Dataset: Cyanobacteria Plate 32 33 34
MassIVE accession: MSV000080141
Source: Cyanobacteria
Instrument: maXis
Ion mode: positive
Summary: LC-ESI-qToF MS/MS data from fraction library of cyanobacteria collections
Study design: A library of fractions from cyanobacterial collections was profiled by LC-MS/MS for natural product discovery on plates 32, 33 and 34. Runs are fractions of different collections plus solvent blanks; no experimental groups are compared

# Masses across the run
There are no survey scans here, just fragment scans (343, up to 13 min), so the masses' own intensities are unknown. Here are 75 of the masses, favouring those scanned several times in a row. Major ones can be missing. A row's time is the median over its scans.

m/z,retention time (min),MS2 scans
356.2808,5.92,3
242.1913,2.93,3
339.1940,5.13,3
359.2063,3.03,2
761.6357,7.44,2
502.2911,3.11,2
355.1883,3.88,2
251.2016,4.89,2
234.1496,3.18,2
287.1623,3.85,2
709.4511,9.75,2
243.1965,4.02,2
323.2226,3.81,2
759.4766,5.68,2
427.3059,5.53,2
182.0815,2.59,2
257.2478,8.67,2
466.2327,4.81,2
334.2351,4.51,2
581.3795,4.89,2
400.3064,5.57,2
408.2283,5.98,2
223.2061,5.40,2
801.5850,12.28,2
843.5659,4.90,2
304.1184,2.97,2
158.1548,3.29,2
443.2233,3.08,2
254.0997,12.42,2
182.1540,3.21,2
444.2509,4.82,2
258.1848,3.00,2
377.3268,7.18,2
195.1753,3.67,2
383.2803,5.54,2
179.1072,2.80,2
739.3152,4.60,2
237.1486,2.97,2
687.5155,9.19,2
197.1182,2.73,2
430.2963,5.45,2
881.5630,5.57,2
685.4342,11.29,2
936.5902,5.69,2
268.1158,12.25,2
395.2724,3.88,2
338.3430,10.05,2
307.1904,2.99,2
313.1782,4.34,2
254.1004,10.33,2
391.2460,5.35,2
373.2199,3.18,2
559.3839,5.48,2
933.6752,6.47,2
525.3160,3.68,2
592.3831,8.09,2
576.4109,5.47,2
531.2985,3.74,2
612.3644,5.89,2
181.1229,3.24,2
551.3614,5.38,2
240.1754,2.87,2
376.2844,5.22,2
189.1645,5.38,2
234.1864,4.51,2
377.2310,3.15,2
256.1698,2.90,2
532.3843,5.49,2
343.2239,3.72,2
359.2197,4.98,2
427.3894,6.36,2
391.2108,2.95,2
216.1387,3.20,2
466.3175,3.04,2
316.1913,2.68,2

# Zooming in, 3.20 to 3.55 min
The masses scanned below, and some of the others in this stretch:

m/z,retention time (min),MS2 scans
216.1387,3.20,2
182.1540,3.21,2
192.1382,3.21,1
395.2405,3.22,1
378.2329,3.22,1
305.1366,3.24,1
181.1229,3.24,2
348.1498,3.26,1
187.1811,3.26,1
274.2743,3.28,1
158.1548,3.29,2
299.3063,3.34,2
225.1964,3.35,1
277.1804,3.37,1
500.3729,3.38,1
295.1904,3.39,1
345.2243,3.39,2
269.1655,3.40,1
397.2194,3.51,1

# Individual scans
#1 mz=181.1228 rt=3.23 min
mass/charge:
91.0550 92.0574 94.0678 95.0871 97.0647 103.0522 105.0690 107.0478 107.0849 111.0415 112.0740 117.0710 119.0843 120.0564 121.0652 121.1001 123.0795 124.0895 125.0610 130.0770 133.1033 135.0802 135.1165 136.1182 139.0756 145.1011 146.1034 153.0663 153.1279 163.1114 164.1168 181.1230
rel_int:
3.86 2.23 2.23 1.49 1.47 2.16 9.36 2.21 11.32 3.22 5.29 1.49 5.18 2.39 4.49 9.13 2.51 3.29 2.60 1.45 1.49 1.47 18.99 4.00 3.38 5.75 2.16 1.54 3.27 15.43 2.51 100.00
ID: Likely Dihydroactinidiolide, CC1(C)CCCC2(C)OC(=O)C=C12 (C11H16O2, [M+H]+).
Candidates for C11H16O2 [M+H]+, with the chance of each:
- 73% Dihydroactinidiolide, CC1(C)CCCC2(C)OC(=O)C=C12
- 6% 3,6,6-trimethyl-4,5,7,7a-tetrahydro-1-benzofuran-2-one, CC1=C2CCC(C)(C)CC2OC1=O
- 5% 3,4-dimethyl-1-oxaspiro[4.5]dec-3-en-2-one, CC1=C(C)C2(CCCCC2)OC1=O
- 16% other
Assigned peaks:
- 91.0550: C7H7+ (loss of C4H10O2)
- 97.0647: C6H9O+ (loss of C5H8O)
- 105.0690: C8H9+ (loss of C3H8O2)
- 107.0849: C8H11+ (loss of C3H6O2)
- 120.0564: C8H8O+•
- 121.0652: C8H9O+ (loss of C3H8O)
- 121.1001: C9H13+ (loss of C2H4O2)
- 123.0795: C8H11O+ (loss of C3H6O)
- 135.0802: C9H11O+ (loss of C2H6O)
- 135.1165: C10H15+ (loss of CH2O2)
- 139.0756: C8H11O2+ (loss of C3H6)
- 145.1011: C11H13+ (loss of 2 H2O)
- 153.1279: C10H17O+ (loss of CO)
- 163.1114: C11H15O+ (loss of H2O)
- 181.1230: precursor

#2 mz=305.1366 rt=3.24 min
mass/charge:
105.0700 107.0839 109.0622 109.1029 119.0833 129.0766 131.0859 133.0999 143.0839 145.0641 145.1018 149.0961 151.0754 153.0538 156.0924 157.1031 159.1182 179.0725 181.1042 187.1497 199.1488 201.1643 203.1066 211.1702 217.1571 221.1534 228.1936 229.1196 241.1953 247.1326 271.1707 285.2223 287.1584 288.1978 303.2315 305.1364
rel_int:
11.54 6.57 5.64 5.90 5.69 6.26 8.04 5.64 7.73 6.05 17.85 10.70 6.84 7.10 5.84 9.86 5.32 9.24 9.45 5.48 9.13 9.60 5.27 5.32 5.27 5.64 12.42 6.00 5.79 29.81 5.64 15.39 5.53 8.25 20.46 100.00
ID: Ion formula probably C15H22NaO5+.

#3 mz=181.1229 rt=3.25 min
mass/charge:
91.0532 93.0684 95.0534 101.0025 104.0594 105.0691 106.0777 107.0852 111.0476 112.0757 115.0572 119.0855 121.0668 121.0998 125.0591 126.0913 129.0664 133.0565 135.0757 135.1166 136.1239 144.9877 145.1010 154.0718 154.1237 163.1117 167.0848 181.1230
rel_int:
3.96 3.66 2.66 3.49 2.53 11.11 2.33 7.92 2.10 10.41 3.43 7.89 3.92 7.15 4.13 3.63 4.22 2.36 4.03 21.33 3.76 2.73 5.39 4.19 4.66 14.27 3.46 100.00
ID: Tentatively Dihydroactinidiolide, CC1(C)CCCC2(C)OC(=O)C=C12 (C11H16O2, [M+H]+).
Candidates for C11H16O2 [M+H]+, with the chance of each:
- 70% Dihydroactinidiolide, CC1(C)CCCC2(C)OC(=O)C=C12
- 6% 3,6,6-trimethyl-4,5,7,7a-tetrahydro-1-benzofuran-2-one, CC1=C2CCC(C)(C)CC2OC1=O
- 5% 3,4-dimethyl-1-oxaspiro[4.5]dec-3-en-2-one, CC1=C(C)C2(CCCCC2)OC1=O
- 19% other
Assigned peaks:
- 91.0532: C7H7+ (loss of C4H10O2)
- 105.0691: C8H9+ (loss of C3H8O2)
- 106.0777: C8H10+•
- 107.0852: C8H11+ (loss of C3H6O2)
- 119.0855: C9H11+ (loss of C2H6O2)
- 125.0591: C7H9O2+ (loss of C4H8)
- 135.1166: C10H15+ (loss of CH2O2)
- 145.1010: C11H13+ (loss of 2 H2O)
- 163.1117: C11H15O+ (loss of H2O)
- 181.1230: precursor

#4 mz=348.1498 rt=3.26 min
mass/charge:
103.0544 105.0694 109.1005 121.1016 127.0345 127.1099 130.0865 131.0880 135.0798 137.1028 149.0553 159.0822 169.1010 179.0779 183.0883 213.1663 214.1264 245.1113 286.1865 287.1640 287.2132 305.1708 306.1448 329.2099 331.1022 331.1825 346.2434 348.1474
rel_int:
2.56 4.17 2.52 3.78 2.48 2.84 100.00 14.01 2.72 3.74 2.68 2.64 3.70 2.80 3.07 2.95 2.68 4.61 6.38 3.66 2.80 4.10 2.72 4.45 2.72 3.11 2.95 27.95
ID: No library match. No confident formula.

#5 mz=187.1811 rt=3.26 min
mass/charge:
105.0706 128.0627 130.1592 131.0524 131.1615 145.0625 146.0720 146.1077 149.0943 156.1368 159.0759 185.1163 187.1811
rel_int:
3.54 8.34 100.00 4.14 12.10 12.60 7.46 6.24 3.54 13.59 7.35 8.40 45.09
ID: Ion formula probably C10H23N2O+. The call may need more than this one scan.
Candidates for C10H22N2O [M+H]+, with the chance of each:
- 10% 1,1-dibutyl-3-methylurea, CCCCN(CCCC)C(=O)NC
- 90% other
Assigned peaks:
- 130.1592: C8H20N+ (loss of C2H3NO)
- 187.1811: precursor

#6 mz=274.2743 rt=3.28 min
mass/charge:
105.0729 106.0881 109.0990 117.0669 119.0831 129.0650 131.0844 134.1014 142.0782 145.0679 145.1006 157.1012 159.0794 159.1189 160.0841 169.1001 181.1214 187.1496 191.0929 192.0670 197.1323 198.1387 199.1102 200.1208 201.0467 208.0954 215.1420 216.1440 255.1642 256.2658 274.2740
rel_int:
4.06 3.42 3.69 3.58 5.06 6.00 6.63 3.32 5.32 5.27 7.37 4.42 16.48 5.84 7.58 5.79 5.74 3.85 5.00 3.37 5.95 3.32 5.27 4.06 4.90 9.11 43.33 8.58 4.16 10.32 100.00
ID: Ion formula probably C16H36NO2+.

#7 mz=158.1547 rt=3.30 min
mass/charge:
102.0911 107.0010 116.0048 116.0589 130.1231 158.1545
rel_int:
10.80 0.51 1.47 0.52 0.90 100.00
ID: Ion C9H20NO+, likely [M+H]+ of C9H19NO; structure open.
Candidates for C9H19NO [M+H]+, with the chance of each:
- 15% N-(2-methylpropyl)pentanamide, CCCCC(=O)NCC(C)C
- 85% other
Assigned peaks:
- 102.0911: C5H12NO+ (loss of C4H8)
- 130.1231: C7H16NO+ (loss of C2H4)
- 158.1545: precursor

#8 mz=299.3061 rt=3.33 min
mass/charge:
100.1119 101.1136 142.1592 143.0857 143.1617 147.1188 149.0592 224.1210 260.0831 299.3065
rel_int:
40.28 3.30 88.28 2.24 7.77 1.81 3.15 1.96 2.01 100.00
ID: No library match. Ranked ion formulas (unconfirmed): C18H39N2O+, score 0.30. Fragments with one fitting formula: 142.1592 C9H20N+, 100.1119 C6H14N+.

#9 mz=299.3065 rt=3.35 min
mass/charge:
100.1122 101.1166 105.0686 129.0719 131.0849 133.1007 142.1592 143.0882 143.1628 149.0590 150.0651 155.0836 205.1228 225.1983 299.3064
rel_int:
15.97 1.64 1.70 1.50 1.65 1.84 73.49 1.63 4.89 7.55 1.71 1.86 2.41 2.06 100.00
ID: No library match. Ranked ion formulas (unconfirmed): C18H39N2O+, score 0.23. Fragments with one fitting formula: 142.1592 C9H20N+, 100.1122 C6H14N+.

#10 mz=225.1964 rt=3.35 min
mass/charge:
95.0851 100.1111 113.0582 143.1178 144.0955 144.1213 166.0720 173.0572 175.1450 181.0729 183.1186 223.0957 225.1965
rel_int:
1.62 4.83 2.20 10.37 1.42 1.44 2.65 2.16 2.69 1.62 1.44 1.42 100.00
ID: Likely Dicyclohexylurea, O=C(NC1CCCCC1)NC1CCCCC1 (C13H24N2O, [M+H]+).

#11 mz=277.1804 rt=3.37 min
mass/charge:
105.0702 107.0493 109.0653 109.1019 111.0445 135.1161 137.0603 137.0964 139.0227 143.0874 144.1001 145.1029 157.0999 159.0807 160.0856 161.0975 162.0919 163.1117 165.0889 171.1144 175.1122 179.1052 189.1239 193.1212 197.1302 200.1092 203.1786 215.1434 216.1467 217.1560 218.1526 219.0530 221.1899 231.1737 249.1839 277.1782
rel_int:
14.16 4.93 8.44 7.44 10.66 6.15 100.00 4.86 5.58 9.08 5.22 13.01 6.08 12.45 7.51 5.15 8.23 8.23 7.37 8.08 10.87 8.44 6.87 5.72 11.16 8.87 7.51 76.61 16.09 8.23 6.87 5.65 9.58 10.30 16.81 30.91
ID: Composition C17H25O3+; not identified further.
Assigned peaks:
- 105.0702: C8H9+
- 107.0493: C7H7O+
- 109.0653: C7H9O+
- 109.1019: C8H13+
- 111.0445: C6H7O2+
- 135.1161: C10H15+
- 137.0603: C8H9O2+
- 137.0964: C9H13O+
- 159.0807: C11H11O+
- 163.1117: C11H15O+
- 175.1122: C12H15O+
- 193.1212: C12H17O2+ (loss of C5H8O)
- 203.1786: C15H23+ (loss of C2H2O3)
- 215.1434: C15H19O+ (loss of C2H6O2)
- 221.1899: C15H25O+ (loss of C2O2)
- 231.1737: C16H23O+ (loss of CH2O2)
- 249.1839: C16H25O2+ (loss of CO)
- 277.1782: precursor

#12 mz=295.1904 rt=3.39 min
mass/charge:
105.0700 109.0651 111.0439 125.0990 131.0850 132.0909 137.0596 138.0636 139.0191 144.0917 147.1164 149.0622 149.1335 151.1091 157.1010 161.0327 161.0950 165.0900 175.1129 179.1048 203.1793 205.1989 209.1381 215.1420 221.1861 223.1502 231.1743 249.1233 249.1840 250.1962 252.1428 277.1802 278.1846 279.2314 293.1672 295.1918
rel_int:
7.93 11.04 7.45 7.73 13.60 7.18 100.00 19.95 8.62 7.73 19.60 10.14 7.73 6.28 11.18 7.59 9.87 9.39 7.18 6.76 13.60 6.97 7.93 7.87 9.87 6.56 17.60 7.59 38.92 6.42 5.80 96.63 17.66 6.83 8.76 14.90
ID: Ion C17H27O4+, likely [M+H]+ of C17H26O4; structure open.
Assigned peaks:
- 105.0700: C8H9+
- 109.0651: C7H9O+
- 111.0439: C6H7O2+
- 131.0850: C10H11+
- 137.0596: C8H9O2+
- 147.1164: C11H15+
- 157.1010: C12H13+
- 161.0950: C11H13O+
- 165.0900: C10H13O2+
- 203.1793: C15H23+ (loss of C2H4O4)
- 215.1420: C15H19O+
- 231.1743: C16H23O+ (loss of CH2O2 + H2O)
- 249.1840: C16H25O2+ (loss of CH2O2)
- 277.1802: C17H25O3+ (loss of H2O)
- 295.1918: precursor

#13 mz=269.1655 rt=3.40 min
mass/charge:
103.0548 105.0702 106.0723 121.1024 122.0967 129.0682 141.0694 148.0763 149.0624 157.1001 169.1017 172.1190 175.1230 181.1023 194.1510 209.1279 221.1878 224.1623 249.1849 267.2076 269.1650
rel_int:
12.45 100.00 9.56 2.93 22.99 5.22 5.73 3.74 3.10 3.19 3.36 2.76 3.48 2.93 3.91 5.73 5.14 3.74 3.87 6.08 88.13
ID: Tentatively 1,3-Diphenethylurea, O=C(NCCc1ccccc1)NCCc1ccccc1 (C17H20N2O, [M+H]+). Class: Benzene and substituted derivatives.
Candidates for C17H20N2O [M+H]+, with the chance of each:
- 57% 1,3-Diphenethylurea, O=C(NCCc1ccccc1)NCCc1ccccc1
- 43% other
Assigned peaks:
- 103.0548: C8H7+
- 105.0702: C8H9+
- 122.0967: C8H12N+
- 141.0694: C11H9+
- 269.1650: precursor

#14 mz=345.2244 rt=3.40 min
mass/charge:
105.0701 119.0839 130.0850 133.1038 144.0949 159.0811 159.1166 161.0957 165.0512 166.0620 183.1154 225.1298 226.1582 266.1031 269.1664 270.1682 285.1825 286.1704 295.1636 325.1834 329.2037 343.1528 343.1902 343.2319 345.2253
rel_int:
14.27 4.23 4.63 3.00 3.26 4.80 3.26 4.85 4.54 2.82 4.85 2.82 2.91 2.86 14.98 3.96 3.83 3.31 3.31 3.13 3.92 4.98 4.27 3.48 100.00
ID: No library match. No confident formula. Fragments with one fitting formula: 159.1166 C12H15+, 105.0701 C8H9+.

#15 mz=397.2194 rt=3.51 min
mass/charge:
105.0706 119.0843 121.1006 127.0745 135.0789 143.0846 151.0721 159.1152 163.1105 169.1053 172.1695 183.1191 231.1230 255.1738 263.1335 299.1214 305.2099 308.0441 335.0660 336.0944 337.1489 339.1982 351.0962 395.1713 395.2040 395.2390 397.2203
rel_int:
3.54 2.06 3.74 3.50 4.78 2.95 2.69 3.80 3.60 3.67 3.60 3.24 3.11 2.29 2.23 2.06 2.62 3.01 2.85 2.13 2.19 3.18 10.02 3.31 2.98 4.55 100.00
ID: Composition C19H34NaO7+; not identified further. This ion alone may not settle the call.

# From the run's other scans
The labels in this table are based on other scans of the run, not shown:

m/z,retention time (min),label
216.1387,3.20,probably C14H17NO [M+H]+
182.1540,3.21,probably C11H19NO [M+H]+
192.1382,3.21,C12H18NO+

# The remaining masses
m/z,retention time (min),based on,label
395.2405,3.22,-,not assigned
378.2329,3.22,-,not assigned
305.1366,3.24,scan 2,tentatively C15H22NaO5+
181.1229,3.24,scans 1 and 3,"likely Dihydroactinidiolide, C11H16O2 [M+H]+"
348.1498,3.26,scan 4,not assigned
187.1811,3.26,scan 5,tentatively C10H23N2O+
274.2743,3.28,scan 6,tentatively C16H36NO2+
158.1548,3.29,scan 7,probably C9H19NO [M+H]+
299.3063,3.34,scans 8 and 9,not assigned
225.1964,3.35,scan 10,"likely Dicyclohexylurea, C13H24N2O [M+H]+, usually a lab contaminant"
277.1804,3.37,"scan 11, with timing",probably [M+H-H2O]+ of the molecule that gives 295.1904 (C17H26O4)
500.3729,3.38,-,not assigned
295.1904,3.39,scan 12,probably C17H26O4 [M+H]+
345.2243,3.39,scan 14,not assigned
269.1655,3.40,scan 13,"tentatively 1,3-Diphenethylurea, C17H20N2O [M+H]+"
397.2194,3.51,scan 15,probably C19H34NaO7+

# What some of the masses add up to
- At 3.39 min, 2 masses probably come from one molecule, C17H26O4: 295.1904 [M+H]+ and 277.1804 [M+H-H2O]+.